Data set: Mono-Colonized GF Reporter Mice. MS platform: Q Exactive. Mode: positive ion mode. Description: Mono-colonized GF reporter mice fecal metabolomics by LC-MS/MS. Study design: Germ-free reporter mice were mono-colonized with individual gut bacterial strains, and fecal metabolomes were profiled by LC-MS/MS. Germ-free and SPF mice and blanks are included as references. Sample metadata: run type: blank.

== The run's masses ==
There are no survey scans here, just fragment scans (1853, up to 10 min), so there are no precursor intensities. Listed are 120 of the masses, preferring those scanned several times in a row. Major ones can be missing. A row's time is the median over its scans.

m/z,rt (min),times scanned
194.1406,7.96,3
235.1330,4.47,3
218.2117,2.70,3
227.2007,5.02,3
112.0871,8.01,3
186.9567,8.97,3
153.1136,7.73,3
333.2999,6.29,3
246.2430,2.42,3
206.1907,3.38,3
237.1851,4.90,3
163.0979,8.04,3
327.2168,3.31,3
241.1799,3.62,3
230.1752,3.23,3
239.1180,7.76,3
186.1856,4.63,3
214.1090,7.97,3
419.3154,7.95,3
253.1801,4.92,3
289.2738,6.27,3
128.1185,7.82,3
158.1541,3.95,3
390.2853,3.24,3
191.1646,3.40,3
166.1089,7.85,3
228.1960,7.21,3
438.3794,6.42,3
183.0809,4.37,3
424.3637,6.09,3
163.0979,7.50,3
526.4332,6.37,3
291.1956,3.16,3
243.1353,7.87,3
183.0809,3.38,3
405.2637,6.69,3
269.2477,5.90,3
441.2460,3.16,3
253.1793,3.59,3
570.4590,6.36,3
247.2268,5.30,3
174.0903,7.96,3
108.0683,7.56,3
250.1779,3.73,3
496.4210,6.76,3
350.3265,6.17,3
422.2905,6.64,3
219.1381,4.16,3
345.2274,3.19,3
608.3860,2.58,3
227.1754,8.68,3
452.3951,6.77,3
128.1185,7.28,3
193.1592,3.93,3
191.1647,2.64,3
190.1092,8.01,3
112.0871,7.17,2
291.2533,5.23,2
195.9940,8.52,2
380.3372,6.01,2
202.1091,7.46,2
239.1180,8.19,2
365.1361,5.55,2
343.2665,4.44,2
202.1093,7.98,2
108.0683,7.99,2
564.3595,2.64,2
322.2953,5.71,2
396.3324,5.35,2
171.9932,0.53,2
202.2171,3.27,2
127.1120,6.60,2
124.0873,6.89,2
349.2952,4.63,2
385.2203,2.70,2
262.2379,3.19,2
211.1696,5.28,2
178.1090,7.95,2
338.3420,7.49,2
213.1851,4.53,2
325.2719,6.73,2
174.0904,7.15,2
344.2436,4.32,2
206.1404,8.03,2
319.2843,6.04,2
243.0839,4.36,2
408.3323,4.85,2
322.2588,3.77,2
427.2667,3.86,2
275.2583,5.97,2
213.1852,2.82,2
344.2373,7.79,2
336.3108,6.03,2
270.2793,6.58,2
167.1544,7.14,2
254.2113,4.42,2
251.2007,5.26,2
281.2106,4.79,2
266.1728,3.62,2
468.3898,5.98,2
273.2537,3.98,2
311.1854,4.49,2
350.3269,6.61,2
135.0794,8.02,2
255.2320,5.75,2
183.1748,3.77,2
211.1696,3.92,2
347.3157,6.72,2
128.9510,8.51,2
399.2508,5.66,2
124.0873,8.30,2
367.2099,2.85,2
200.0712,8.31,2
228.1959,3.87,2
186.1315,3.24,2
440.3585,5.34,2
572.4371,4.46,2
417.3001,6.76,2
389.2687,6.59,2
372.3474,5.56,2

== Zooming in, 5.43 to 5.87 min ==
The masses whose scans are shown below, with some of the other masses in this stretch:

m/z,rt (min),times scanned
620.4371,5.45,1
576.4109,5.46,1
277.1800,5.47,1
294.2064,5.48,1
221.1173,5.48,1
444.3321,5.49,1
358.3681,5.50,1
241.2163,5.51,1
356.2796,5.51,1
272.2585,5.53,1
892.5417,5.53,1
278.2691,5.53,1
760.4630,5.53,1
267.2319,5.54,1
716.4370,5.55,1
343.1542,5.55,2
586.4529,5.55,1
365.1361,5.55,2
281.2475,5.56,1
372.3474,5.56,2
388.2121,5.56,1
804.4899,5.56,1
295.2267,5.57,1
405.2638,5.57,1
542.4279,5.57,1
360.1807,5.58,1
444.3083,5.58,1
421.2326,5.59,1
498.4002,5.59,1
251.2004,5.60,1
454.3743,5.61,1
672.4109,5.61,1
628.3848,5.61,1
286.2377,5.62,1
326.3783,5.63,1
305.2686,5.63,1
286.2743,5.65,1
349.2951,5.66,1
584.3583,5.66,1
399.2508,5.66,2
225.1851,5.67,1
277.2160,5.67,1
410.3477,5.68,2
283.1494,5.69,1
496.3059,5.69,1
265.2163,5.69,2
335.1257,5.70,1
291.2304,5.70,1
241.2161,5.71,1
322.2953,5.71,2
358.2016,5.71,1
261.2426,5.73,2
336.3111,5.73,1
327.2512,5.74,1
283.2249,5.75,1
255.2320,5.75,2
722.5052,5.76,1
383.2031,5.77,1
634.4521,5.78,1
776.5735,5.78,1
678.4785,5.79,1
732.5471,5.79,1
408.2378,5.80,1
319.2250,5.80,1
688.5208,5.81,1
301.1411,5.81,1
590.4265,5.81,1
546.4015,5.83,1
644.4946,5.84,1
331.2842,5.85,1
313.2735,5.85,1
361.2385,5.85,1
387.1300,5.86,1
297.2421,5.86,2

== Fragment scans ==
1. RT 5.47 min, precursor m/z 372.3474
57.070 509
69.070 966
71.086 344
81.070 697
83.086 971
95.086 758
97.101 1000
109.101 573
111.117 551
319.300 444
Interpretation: Level 3: related to FA 22:1 amide, with +H2O2 (+34.0055 Da). Ion C22H46NO3+, neutral C22H45NO3. Treat the relationship as a lead only.
Peak formulas, by exact mass:
57.070 = C4H9+
69.070 = C5H9+
71.086 = C5H11+
81.070 = C6H9+
83.086 = C6H11+
95.086 = C7H11+
97.101 = C7H13+
109.101 = C8H13+
111.117 = C8H15+

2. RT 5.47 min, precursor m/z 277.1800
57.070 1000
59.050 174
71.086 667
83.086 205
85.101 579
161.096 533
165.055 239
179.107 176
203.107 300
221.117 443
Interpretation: The ion is C17H25O3+.
Peak formulas, by exact mass:
57.070 = C4H9+
59.050 = C3H7O+
71.086 = C5H11+
83.086 = C6H11+
85.101 = C6H13+
161.096 = C11H13O+
165.055 = C9H9O3+
179.107 = C11H15O2+
203.107 = C13H15O2+
221.117 = C13H17O3+

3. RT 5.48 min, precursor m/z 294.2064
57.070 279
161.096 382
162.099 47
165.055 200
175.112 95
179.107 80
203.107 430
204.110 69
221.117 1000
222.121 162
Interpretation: The ion is C17H28NO3+. Likely class: Benzene and substituted derivatives.
Peak formulas, by exact mass:
57.070 = C4H9+
161.096 = C11H13O+
165.055 = C9H9O3+
175.112 = C12H15O+
179.107 = C11H15O2+
221.117 = C13H17O3+

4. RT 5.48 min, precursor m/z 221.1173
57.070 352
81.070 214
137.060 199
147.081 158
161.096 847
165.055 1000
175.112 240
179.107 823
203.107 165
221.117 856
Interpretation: The ion is C13H17O3+.
Peak formulas, by exact mass:
57.070 = C4H9+
81.070 = C6H9+
137.060 = C8H9O2+
147.081 = C10H11O+
161.096 = C11H13O+
165.055 = C9H9O3+
175.112 = C12H15O+
179.107 = C11H15O2+
203.107 = C13H15O2+
221.117 = C13H17O3+ (precursor)

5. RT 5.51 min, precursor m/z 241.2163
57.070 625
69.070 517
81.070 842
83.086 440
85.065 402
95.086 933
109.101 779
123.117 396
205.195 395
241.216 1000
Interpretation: The ion is C15H29O2+.
Peak formulas, by exact mass:
57.070 = C4H9+
69.070 = C5H9+
81.070 = C6H9+
83.086 = C6H11+
85.065 = C5H9O+
95.086 = C7H11+
109.101 = C8H13+
123.117 = C9H15+
205.195 = C15H25+
241.216 = C15H29O2+ (precursor)

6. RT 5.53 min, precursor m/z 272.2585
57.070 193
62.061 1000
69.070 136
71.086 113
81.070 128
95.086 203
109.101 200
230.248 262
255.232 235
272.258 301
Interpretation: NAE 14:0, C16H33NO2, [M+H]+; N-acylethanolamine by its class-specific fragments.
Peak formulas, by exact mass:
57.070 = C4H9+
62.061 = C2H8NO+
69.070 = C5H9+
71.086 = C5H11+
81.070 = C6H9+
95.086 = C7H11+
109.101 = C8H13+
230.248 = C14H32NO+
255.232 = C16H31O2+
272.258 = C16H34NO2+ (precursor)

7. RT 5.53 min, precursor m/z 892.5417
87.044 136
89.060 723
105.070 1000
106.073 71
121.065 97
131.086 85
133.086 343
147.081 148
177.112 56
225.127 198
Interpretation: C48H78NO14+; most likely C48H74O14 as [M+NH4]+. No structure assigned. Likely class: Benzene and substituted derivatives.
Peak formulas, by exact mass:
87.044 = C4H7O2+
105.070 = C8H9+
121.065 = C8H9O+
131.086 = C10H11+
147.081 = C10H11O+
225.127 = C16H17O+

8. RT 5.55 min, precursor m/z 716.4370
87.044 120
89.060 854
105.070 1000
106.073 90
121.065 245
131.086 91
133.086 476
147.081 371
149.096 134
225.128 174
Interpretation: Tentative composition C40H62NO10+.
Peak formulas, by exact mass:
87.044 = C4H7O2+
105.070 = C8H9+
121.065 = C8H9O+
131.086 = C10H11+
147.081 = C10H11O+
149.096 = C10H13O+
225.128 = C16H17O+

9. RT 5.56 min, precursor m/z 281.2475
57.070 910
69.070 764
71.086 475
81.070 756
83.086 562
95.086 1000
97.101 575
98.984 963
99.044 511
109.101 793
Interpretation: The ion is C18H33O2+.
Peak formulas, by exact mass:
57.070 = C4H9+
69.070 = C5H9+
71.086 = C5H11+
81.070 = C6H9+
83.086 = C6H11+
95.086 = C7H11+
97.101 = C7H13+
99.044 = C5H7O2+
109.101 = C8H13+

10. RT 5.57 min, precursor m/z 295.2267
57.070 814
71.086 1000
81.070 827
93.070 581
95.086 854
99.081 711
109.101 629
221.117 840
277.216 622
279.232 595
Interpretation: The ion is C18H31O3+.
Peak formulas, by exact mass:
57.070 = C4H9+
71.086 = C5H11+
81.070 = C6H9+
93.070 = C7H9+
95.086 = C7H11+
99.081 = C6H11O+
109.101 = C8H13+
277.216 = C18H29O2+

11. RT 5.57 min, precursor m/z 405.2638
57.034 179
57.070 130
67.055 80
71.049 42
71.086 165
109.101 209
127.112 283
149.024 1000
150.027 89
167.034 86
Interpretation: C24H37O5+; most likely C24H36O5 as [M+H]+. No structure assigned. Likely class: Benzene and substituted derivatives.
Peak formulas, by exact mass:
57.034 = C3H5O+
57.070 = C4H9+
67.055 = C5H7+
71.049 = C4H7O+
71.086 = C5H11+
109.101 = C8H13+
127.112 = C8H15O+
149.024 = C8H5O3+
167.034 = C8H7O4+

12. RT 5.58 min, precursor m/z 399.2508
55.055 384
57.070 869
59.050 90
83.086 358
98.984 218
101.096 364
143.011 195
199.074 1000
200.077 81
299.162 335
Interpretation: [M+H]+ of C18H39O7P: Tri(butoxyethyl)phosphate, CCCCOCCOP(=O)(OCCOCCCC)OCCOCCCC. Likely class: Organic phosphoric acids and derivatives.
Possible structures for C18H39O7P [M+H]+ (probability):
Tri(butoxyethyl)phosphate, CCCCOCCOP(=O)(OCCOCCCC)OCCOCCCC: 0.97
not listed: 0.03
Peak formulas, by exact mass:
55.055 = C4H7+
57.070 = C4H9+ (*CCCC)
59.050 = C3H7O+
83.086 = C6H11+
98.984 = H4O4P+
101.096 = C6H13O+ (*CCOCCCC)
143.011 = C2H8O5P+
199.074 = C6H16O5P+
299.162 = C12H28O6P+ (*OP(=O)(OCCOCCCC)OCCOCCCC)

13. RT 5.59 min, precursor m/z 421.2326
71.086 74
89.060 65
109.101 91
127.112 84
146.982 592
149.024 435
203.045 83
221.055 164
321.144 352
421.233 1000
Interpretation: Appears at about the same time as scan 12, and the two masses fit one molecule, C18H39O7P, as [M+H]+ there and [M+Na]+ here. [M+Na]+ of C18H39O7P, probably Tri(butoxyethyl)phosphate, CCCCOCCOP(=O)(OCCOCCCC)OCCOCCCC. Likely class: Organic phosphoric acids and derivatives.
Possible structures for C18H39O7P [M+Na]+ (probability):
Tri(butoxyethyl)phosphate, CCCCOCCOP(=O)(OCCOCCCC)OCCOCCCC: 0.84
not listed: 0.16
Peak formulas, by exact mass:
71.086 = C5H11+
89.060 = C4H9O2+
109.101 = C8H13+
127.112 = C8H15O+
146.982 = C2H5NaO4P+
203.045 = C6H13NaO4P+
221.055 = C6H15NaO5P+
321.144 = C12H27NaO6P+
421.233 = C18H39NaO7P+ (precursor)

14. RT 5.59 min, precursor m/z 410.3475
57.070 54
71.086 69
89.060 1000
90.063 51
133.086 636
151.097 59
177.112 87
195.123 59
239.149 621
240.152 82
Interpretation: C21H48NO6+; most likely C21H44O6 as [M+NH4]+. No structure assigned. Likely class: Organooxygen compounds.
Possible structures for C21H44O6 [M+NH4]+ (probability):
2-[2-[2-[2-(2-undecoxyethoxy)ethoxy]ethoxy]ethoxy]ethanol, CCCCCCCCCCCOCCOCCOCCOCCOCCO: 0.43
CCCCCCCCCC(C)OCCOCCOCCOCCOCCO: 0.19
CCCCCCCCC(CC)OCCOCCOCCOCCOCCO: 0.06
not listed: 0.32
Peak formulas, by exact mass:
57.070 = C4H9+
71.086 = C5H11+
151.097 = C6H15O4+
195.123 = C8H19O5+
239.149 = C10H23O6+

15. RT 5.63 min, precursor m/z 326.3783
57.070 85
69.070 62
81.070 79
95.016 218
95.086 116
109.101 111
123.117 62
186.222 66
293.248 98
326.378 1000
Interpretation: Tentative composition C22H48N+. This scan alone may not settle the call.

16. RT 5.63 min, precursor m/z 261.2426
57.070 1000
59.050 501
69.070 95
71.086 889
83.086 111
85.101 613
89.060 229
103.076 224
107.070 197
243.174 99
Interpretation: C15H33O3+; most likely C15H32O3 as [M+H]+. No structure assigned.
Peak formulas, by exact mass:
57.070 = C4H9+
59.050 = C3H7O+
69.070 = C5H9+
71.086 = C5H11+
83.086 = C6H11+
85.101 = C6H13+
103.076 = C5H11O2+
107.070 = C4H11O3+

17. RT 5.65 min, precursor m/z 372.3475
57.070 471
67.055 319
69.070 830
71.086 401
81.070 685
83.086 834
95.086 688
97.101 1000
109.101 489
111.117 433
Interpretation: The ion is C22H46NO3+.
Peak formulas, by exact mass:
57.070 = C4H9+
67.055 = C5H7+
69.070 = C5H9+
71.086 = C5H11+
81.070 = C6H9+
83.086 = C6H11+
95.086 = C7H11+
97.101 = C7H13+
109.101 = C8H13+
111.117 = C8H15+

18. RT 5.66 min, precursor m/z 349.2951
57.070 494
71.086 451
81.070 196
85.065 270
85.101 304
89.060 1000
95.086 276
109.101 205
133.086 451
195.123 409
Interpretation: Tentatively 2-[2-[2-(2-undecoxyethoxy)ethoxy]ethoxy]ethanol, CCCCCCCCCCCOCCOCCOCCOCCO or a related isomer (C19H40O5, [M+H]+). Likely class: Organooxygen compounds.
Possible structures for C19H40O5 [M+H]+ (probability):
2-[2-[2-(2-undecoxyethoxy)ethoxy]ethoxy]ethanol, CCCCCCCCCCCOCCOCCOCCOCCO: 0.43
not listed: 0.57
Peak formulas, by exact mass:
57.070 = C4H9+
71.086 = C5H11+
81.070 = C6H9+
85.065 = C5H9O+
85.101 = C6H13+
95.086 = C7H11+
109.101 = C8H13+
195.123 = C8H19O5+

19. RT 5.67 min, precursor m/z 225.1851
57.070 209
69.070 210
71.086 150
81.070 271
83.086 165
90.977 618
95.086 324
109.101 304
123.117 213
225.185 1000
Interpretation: Tentative composition C14H25O2+.
Peak formulas, by exact mass:
57.070 = C4H9+
69.070 = C5H9+
71.086 = C5H11+
81.070 = C6H9+
83.086 = C6H11+
95.086 = C7H11+
109.101 = C8H13+
123.117 = C9H15+
225.185 = C14H25O2+ (precursor)

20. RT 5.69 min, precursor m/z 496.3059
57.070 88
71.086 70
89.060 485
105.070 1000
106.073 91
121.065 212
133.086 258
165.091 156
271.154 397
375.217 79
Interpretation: Fragments with one fitting formula: 133.086 C6H13O3+, 121.065 C8H9O+, 105.070 C8H9+, 89.060 C4H9O2+, 71.086 C5H11+, 57.070 C4H9+. Possible markers: 133.086 (polyethylene glycol unit), 89.060 (polyethylene glycol unit). Formula: undetermined. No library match.

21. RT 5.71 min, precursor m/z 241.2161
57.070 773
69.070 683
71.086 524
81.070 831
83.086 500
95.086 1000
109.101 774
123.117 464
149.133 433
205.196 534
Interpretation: The ion is C15H29O2+.
Peak formulas, by exact mass:
57.070 = C4H9+
69.070 = C5H9+
71.086 = C5H11+
81.070 = C6H9+
83.086 = C6H11+
95.086 = C7H11+
109.101 = C8H13+
123.117 = C9H15+
205.196 = C15H25+

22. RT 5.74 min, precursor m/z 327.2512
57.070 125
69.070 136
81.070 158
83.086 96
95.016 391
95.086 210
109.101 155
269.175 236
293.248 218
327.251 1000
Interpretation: The ion is C17H36NaO4+. Likely class: Organooxygen compounds. This ion alone may not settle the call.
Peak formulas, by exact mass:
57.070 = C4H9+
69.070 = C5H9+
81.070 = C6H9+
83.086 = C6H11+
95.086 = C7H11+
109.101 = C8H13+
327.251 = C17H36NaO4+ (precursor)

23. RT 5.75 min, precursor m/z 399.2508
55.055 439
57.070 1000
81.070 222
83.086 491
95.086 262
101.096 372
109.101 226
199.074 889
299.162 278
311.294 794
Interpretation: Tentatively Tri(butoxyethyl)phosphate, CCCCOCCOP(=O)(OCCOCCCC)OCCOCCCC or a related isomer (C18H39O7P, [M+H]+).
Possible structures for C18H39O7P [M+H]+ (probability):
Tri(butoxyethyl)phosphate, CCCCOCCOP(=O)(OCCOCCCC)OCCOCCCC: 0.41
not listed: 0.59
Peak formulas, by exact mass:
55.055 = C4H7+
57.070 = C4H9+
81.070 = C6H9+
83.086 = C6H11+
95.086 = C7H11+
101.096 = C6H13O+
109.101 = C8H13+
199.074 = C6H16O5P+
299.162 = C12H28O6P+

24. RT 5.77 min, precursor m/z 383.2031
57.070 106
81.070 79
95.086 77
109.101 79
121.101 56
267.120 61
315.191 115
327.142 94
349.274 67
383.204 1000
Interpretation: Precursor loses C4H8 to 327.142. Fragments with one fitting formula: 109.101 C8H13+, 95.086 C7H11+, 81.070 C6H9+, 57.070 C4H9+. Formula: undetermined. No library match.

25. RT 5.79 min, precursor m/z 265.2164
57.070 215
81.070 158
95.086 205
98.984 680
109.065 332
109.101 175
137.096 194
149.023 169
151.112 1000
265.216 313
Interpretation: The ion is C17H29O2+.
Peak formulas, by exact mass:
57.070 = C4H9+
81.070 = C6H9+
95.086 = C7H11+
109.065 = C7H9O+
109.101 = C8H13+
137.096 = C9H13O+
151.112 = C10H15O+
265.216 = C17H29O2+ (precursor)

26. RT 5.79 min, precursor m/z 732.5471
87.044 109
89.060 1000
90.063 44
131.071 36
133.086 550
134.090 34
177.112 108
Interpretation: Tentatively CCCCCCCCCCCCOCCOCCOCCOCCOCCOCCOCCOCCOCCOCCOCCOCCO or a related isomer (C36H74O13, [M+NH4]+). Likely class: Organooxygen compounds.
Peak formulas, by exact mass:
87.044 = C4H7O2+
89.060 = C4H9O2+
133.086 = C6H13O3+
177.112 = C8H17O4+

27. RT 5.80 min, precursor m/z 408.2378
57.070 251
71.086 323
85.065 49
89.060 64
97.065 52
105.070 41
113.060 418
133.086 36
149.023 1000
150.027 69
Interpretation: Tentative composition C22H34NO6+.
Peak formulas, by exact mass:
57.070 = C4H9+
71.086 = C5H11+
85.065 = C5H9O+
97.065 = C6H9O+
105.070 = C8H9+
113.060 = C6H9O2+
149.023 = C8H5O3+

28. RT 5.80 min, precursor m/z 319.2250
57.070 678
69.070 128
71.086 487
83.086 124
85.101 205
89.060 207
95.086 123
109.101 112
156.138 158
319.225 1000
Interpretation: C18H32NaO3+; most likely C18H32O3 as [M+Na]+. No structure assigned.
Peak formulas, by exact mass:
57.070 = C4H9+
69.070 = C5H9+
71.086 = C5H11+
83.086 = C6H11+
85.101 = C6H13+
95.086 = C7H11+
109.101 = C8H13+
319.225 = C18H32NaO3+ (precursor)

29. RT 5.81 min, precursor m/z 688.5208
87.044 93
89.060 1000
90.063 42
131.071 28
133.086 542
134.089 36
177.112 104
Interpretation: C34H74NO12+; most likely C34H70O12 as [M+NH4]+. No structure assigned. Likely class: Organooxygen compounds.
Possible structures for C34H70O12 [M+NH4]+ (probability):
CCCCCCCCCCCCOCCOCCOCCOCCOCCOCCOCCOCCOCCOCCOCCO: 0.36
CCCCCCCCCCC(C)OCCOCCOCCOCCOCCOCCOCCOCCOCCOCCOCCO (in silico): 0.04
not listed: 0.60
Peak formulas, by exact mass:
87.044 = C4H7O2+
89.060 = C4H9O2+
133.086 = C6H13O3+
177.112 = C8H17O4+

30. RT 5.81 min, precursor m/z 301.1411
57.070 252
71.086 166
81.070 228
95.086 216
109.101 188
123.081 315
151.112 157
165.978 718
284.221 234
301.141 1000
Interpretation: The ion is C16H22NaO4+. Likely class: Benzene and substituted derivatives. This ion alone may not settle the call.
Peak formulas, by exact mass:
57.070 = C4H9+
71.086 = C5H11+
81.070 = C6H9+
95.086 = C7H11+
109.101 = C8H13+
123.081 = C8H11O+
151.112 = C10H15O+
301.141 = C16H22NaO4+ (precursor)

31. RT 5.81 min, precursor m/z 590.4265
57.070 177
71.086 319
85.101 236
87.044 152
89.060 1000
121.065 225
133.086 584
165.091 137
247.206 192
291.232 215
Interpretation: Tentatively CCCCCCCCCc1ccc(OCCOCCOCCOCCOCCOCCOCCOCCO)cc1 or a related isomer (C31H56O9, [M+NH4]+). Likely class: Phenol ethers.
Possible structures for C31H56O9 [M+NH4]+ (probability):
CCCCCCCCCc1ccc(OCCOCCOCCOCCOCCOCCOCCOCCO)cc1: 0.42
CCCCCCC(C)(C)c1ccc(OCCOCCOCCOCCOCCOCCOCCOCCO)cc1: 0.07
CCC(C)CCC(CC)c1ccc(OCCOCCOCCOCCOCCOCCOCCOCCO)cc1: 0.03
not listed: 0.48
Peak formulas, by exact mass:
57.070 = C4H9+
71.086 = C5H11+
85.101 = C6H13+
87.044 = C4H7O2+
121.065 = C8H9O+
165.091 = C10H13O2+
247.206 = C17H27O+
291.232 = C19H31O2+

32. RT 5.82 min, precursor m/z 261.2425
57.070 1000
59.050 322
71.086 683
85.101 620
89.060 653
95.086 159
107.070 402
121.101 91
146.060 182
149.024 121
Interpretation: C15H33O3+; most likely C15H32O3 as [M+H]+. No structure assigned. Likely class: Organooxygen compounds.
Possible structures for C15H32O3 [M+H]+ (probability):
2-(2-undecoxyethoxy)ethanol, CCCCCCCCCCCOCCOCCO: 0.43
not listed: 0.57
Peak formulas, by exact mass:
57.070 = C4H9+
59.050 = C3H7O+
71.086 = C5H11+
85.101 = C6H13+
95.086 = C7H11+
107.070 = C4H11O3+

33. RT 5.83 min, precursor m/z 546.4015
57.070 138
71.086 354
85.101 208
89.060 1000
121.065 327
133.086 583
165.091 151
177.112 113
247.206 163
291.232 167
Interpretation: Tentatively CCCCCCCCCc1ccc(OCCOCCOCCOCCOCCOCCOCCO)cc1 or a related isomer (C29H52O8, [M+NH4]+). Likely class: Benzene and substituted derivatives.
Possible structures for C29H52O8 [M+NH4]+ (probability):
CCCCCCCCCc1ccc(OCCOCCOCCOCCOCCOCCOCCO)cc1: 0.22
CCCCCCC(C)(C)c1ccc(OCCOCCOCCOCCOCCOCCOCCO)cc1: 0.18
not listed: 0.60
Peak formulas, by exact mass:
57.070 = C4H9+
71.086 = C5H11+
85.101 = C6H13+
121.065 = C8H9O+
165.091 = C10H13O2+
247.206 = C17H27O+
291.232 = C19H31O2+

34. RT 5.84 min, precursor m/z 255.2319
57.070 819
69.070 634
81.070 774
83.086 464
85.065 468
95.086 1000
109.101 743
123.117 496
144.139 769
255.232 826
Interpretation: The ion is C16H31O2+. Likely class: Fatty Acyls.
Peak formulas, by exact mass:
57.070 = C4H9+
69.070 = C5H9+
81.070 = C6H9+
83.086 = C6H11+
85.065 = C5H9O+
95.086 = C7H11+
109.101 = C8H13+
123.117 = C9H15+
255.232 = C16H31O2+ (precursor)

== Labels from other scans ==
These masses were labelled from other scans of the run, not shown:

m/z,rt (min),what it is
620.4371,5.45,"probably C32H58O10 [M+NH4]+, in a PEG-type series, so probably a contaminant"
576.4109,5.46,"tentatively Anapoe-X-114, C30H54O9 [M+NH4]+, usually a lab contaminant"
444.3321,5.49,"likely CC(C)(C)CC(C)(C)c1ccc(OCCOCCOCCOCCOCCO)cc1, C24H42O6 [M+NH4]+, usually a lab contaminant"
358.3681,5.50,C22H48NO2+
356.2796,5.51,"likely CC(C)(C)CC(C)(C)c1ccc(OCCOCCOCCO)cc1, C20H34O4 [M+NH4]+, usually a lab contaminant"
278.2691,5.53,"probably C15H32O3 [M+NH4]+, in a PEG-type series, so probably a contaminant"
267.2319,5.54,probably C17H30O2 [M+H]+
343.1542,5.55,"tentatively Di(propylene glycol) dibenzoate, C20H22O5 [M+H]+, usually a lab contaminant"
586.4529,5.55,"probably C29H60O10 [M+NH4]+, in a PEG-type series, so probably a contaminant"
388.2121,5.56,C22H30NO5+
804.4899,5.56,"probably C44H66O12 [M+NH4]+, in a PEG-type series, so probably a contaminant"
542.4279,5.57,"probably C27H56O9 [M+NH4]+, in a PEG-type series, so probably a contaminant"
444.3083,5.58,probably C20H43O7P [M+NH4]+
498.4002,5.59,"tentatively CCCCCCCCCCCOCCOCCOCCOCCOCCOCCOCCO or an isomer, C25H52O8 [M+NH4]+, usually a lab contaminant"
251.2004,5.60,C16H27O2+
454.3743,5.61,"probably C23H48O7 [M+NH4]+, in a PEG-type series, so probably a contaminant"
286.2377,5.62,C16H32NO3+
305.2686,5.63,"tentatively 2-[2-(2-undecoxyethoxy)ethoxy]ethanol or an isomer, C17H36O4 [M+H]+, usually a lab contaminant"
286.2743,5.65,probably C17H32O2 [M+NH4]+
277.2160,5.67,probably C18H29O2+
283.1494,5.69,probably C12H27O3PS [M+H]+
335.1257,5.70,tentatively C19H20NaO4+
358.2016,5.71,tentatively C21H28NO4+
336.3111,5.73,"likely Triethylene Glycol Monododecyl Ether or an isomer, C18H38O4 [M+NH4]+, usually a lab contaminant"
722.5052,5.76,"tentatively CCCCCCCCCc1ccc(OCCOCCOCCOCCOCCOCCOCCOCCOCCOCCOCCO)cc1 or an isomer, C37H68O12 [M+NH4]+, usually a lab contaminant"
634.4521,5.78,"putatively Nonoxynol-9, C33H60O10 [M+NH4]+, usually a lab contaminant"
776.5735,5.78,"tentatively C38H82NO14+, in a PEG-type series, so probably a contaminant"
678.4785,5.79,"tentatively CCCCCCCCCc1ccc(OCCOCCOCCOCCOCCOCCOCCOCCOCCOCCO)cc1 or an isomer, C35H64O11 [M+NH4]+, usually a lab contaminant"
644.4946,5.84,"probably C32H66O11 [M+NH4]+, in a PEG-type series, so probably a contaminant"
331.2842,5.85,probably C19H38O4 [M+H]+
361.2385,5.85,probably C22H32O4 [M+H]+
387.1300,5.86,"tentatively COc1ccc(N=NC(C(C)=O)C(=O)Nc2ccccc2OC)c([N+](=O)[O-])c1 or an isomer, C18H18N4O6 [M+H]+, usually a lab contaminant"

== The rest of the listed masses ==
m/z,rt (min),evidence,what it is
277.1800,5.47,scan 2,C17H25O3+
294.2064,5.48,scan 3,C17H28NO3+
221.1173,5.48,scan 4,C13H17O3+
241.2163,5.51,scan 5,C15H29O2+
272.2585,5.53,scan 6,"NAE 14:0, C16H33NO2 [M+H]+"
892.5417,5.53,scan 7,"probably C48H74O14 [M+NH4]+, in a PEG-type series, so probably a contaminant"
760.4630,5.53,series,"probably an ethoxylated polymer, one of a series 44.026 Da apart in neutral mass"
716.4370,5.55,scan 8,"tentatively C40H62NO10+, in a PEG-type series, so probably a contaminant"
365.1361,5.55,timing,"probably [M+Na]+ of the molecule that gives 343.1542 (tentatively Di(propylene glycol) dibenzoate), usually a lab contaminant"
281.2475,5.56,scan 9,C18H33O2+
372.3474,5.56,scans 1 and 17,C22H46NO3+
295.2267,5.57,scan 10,C18H31O3+
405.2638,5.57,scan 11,probably C24H36O5 [M+H]+
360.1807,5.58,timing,"probably [M+NH4]+ of the molecule that gives 343.1542 (tentatively Di(propylene glycol) dibenzoate), usually a lab contaminant"
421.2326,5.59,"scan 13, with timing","probably [M+Na]+ of the molecule that gives 399.2508 (Tri(butoxyethyl)phosphate), usually a lab contaminant"
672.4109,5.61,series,"probably an ethoxylated polymer, one of a series 44.026 Da apart in neutral mass"
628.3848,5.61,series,"probably an ethoxylated polymer, one of a series 44.026 Da apart in neutral mass"
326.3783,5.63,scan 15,tentatively C22H48N+
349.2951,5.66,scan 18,"tentatively 2-[2-[2-(2-undecoxyethoxy)ethoxy]ethoxy]ethanol or an isomer, C19H40O5 [M+H]+, usually a lab contaminant"
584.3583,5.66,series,"probably an ethoxylated polymer, one of a series 44.026 Da apart in neutral mass"
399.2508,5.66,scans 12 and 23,"Tri(butoxyethyl)phosphate, C18H39O7P [M+H]+, usually a lab contaminant"
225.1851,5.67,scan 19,tentatively C14H25O2+
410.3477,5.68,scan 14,"probably C21H44O6 [M+NH4]+, in a PEG-type series, so probably a contaminant"
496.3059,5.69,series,"probably an ethoxylated polymer, one of a series 44.026 Da apart in neutral mass"
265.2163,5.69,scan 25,C17H29O2+
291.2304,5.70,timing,probably [M+Na]+ of the molecule that gives 286.2743 (C17H32O2)
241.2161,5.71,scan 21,C15H29O2+
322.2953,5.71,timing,"probably [M+NH4]+ of the molecule that gives 305.2686 (tentatively 2-[2-(2-undecoxyethoxy)ethoxy]ethanol or an isomer), usually a lab contaminant"
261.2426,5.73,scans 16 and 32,probably C15H32O3 [M+H]+
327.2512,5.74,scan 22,probably C17H36NaO4+
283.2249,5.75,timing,probably [M+Na]+ of the molecule that gives 261.2426 (C15H32O3)
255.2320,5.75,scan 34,C16H31O2+
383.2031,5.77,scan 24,unknown
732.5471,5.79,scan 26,"tentatively CCCCCCCCCCCCOCCOCCOCCOCCOCCOCCOCCOCCOCCOCCOCCOCCO or an isomer, C36H74O13 [M+NH4]+, usually a lab contaminant"
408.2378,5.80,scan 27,tentatively C22H34NO6+
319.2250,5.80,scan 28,probably C18H32O3 [M+Na]+
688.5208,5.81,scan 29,"probably C34H70O12 [M+NH4]+, in a PEG-type series, so probably a contaminant"
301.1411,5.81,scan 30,probably C16H22NaO4+
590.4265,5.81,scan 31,"tentatively CCCCCCCCCc1ccc(OCCOCCOCCOCCOCCOCCOCCOCCO)cc1 or an isomer, C31H56O9 [M+NH4]+, usually a lab contaminant"
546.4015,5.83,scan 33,"tentatively CCCCCCCCCc1ccc(OCCOCCOCCOCCOCCOCCOCCO)cc1 or an isomer, C29H52O8 [M+NH4]+, usually a lab contaminant"
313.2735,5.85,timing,probably [M+H-H2O]+ of the molecule that gives 331.2842 (C19H38O4)
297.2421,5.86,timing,probably [M+H]+ of the molecule that gives 319.2250 (C18H32O3)

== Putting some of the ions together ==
- At 5.55 min, 3 masses probably come from one molecule, tentatively Di(propylene glycol) dibenzoate (C20H22O5), usually a lab contaminant: 343.1542 [M+H]+, 365.1361 [M+Na]+ and 360.1807 [M+NH4]+.
- At 5.63 min, 2 masses probably come from one molecule, tentatively 2-[2-(2-undecoxyethoxy)ethoxy]ethanol or an isomer (C17H36O4), usually a lab contaminant: 305.2686 [M+H]+ and 322.2953 [M+NH4]+.
- At 5.65 min, 2 masses probably come from one molecule, C17H32O2: 286.2743 [M+NH4]+ and 291.2304 [M+Na]+.
- At 5.66 min, 2 masses probably come from one molecule, Tri(butoxyethyl)phosphate (C18H39O7P), usually a lab contaminant: 399.2508 [M+H]+ and 421.2326 [M+Na]+.
- At 5.73 min, 2 masses probably come from one molecule, C15H32O3: 261.2426 [M+H]+ and 283.2249 [M+Na]+.
- At 5.80 min, 2 masses probably come from one molecule, C18H32O3: 319.2250 [M+Na]+ and 297.2421 [M+H]+.
- At 5.85 min, 2 masses probably come from one molecule, C19H38O4: 331.2842 [M+H]+ and 313.2735 [M+H-H2O]+.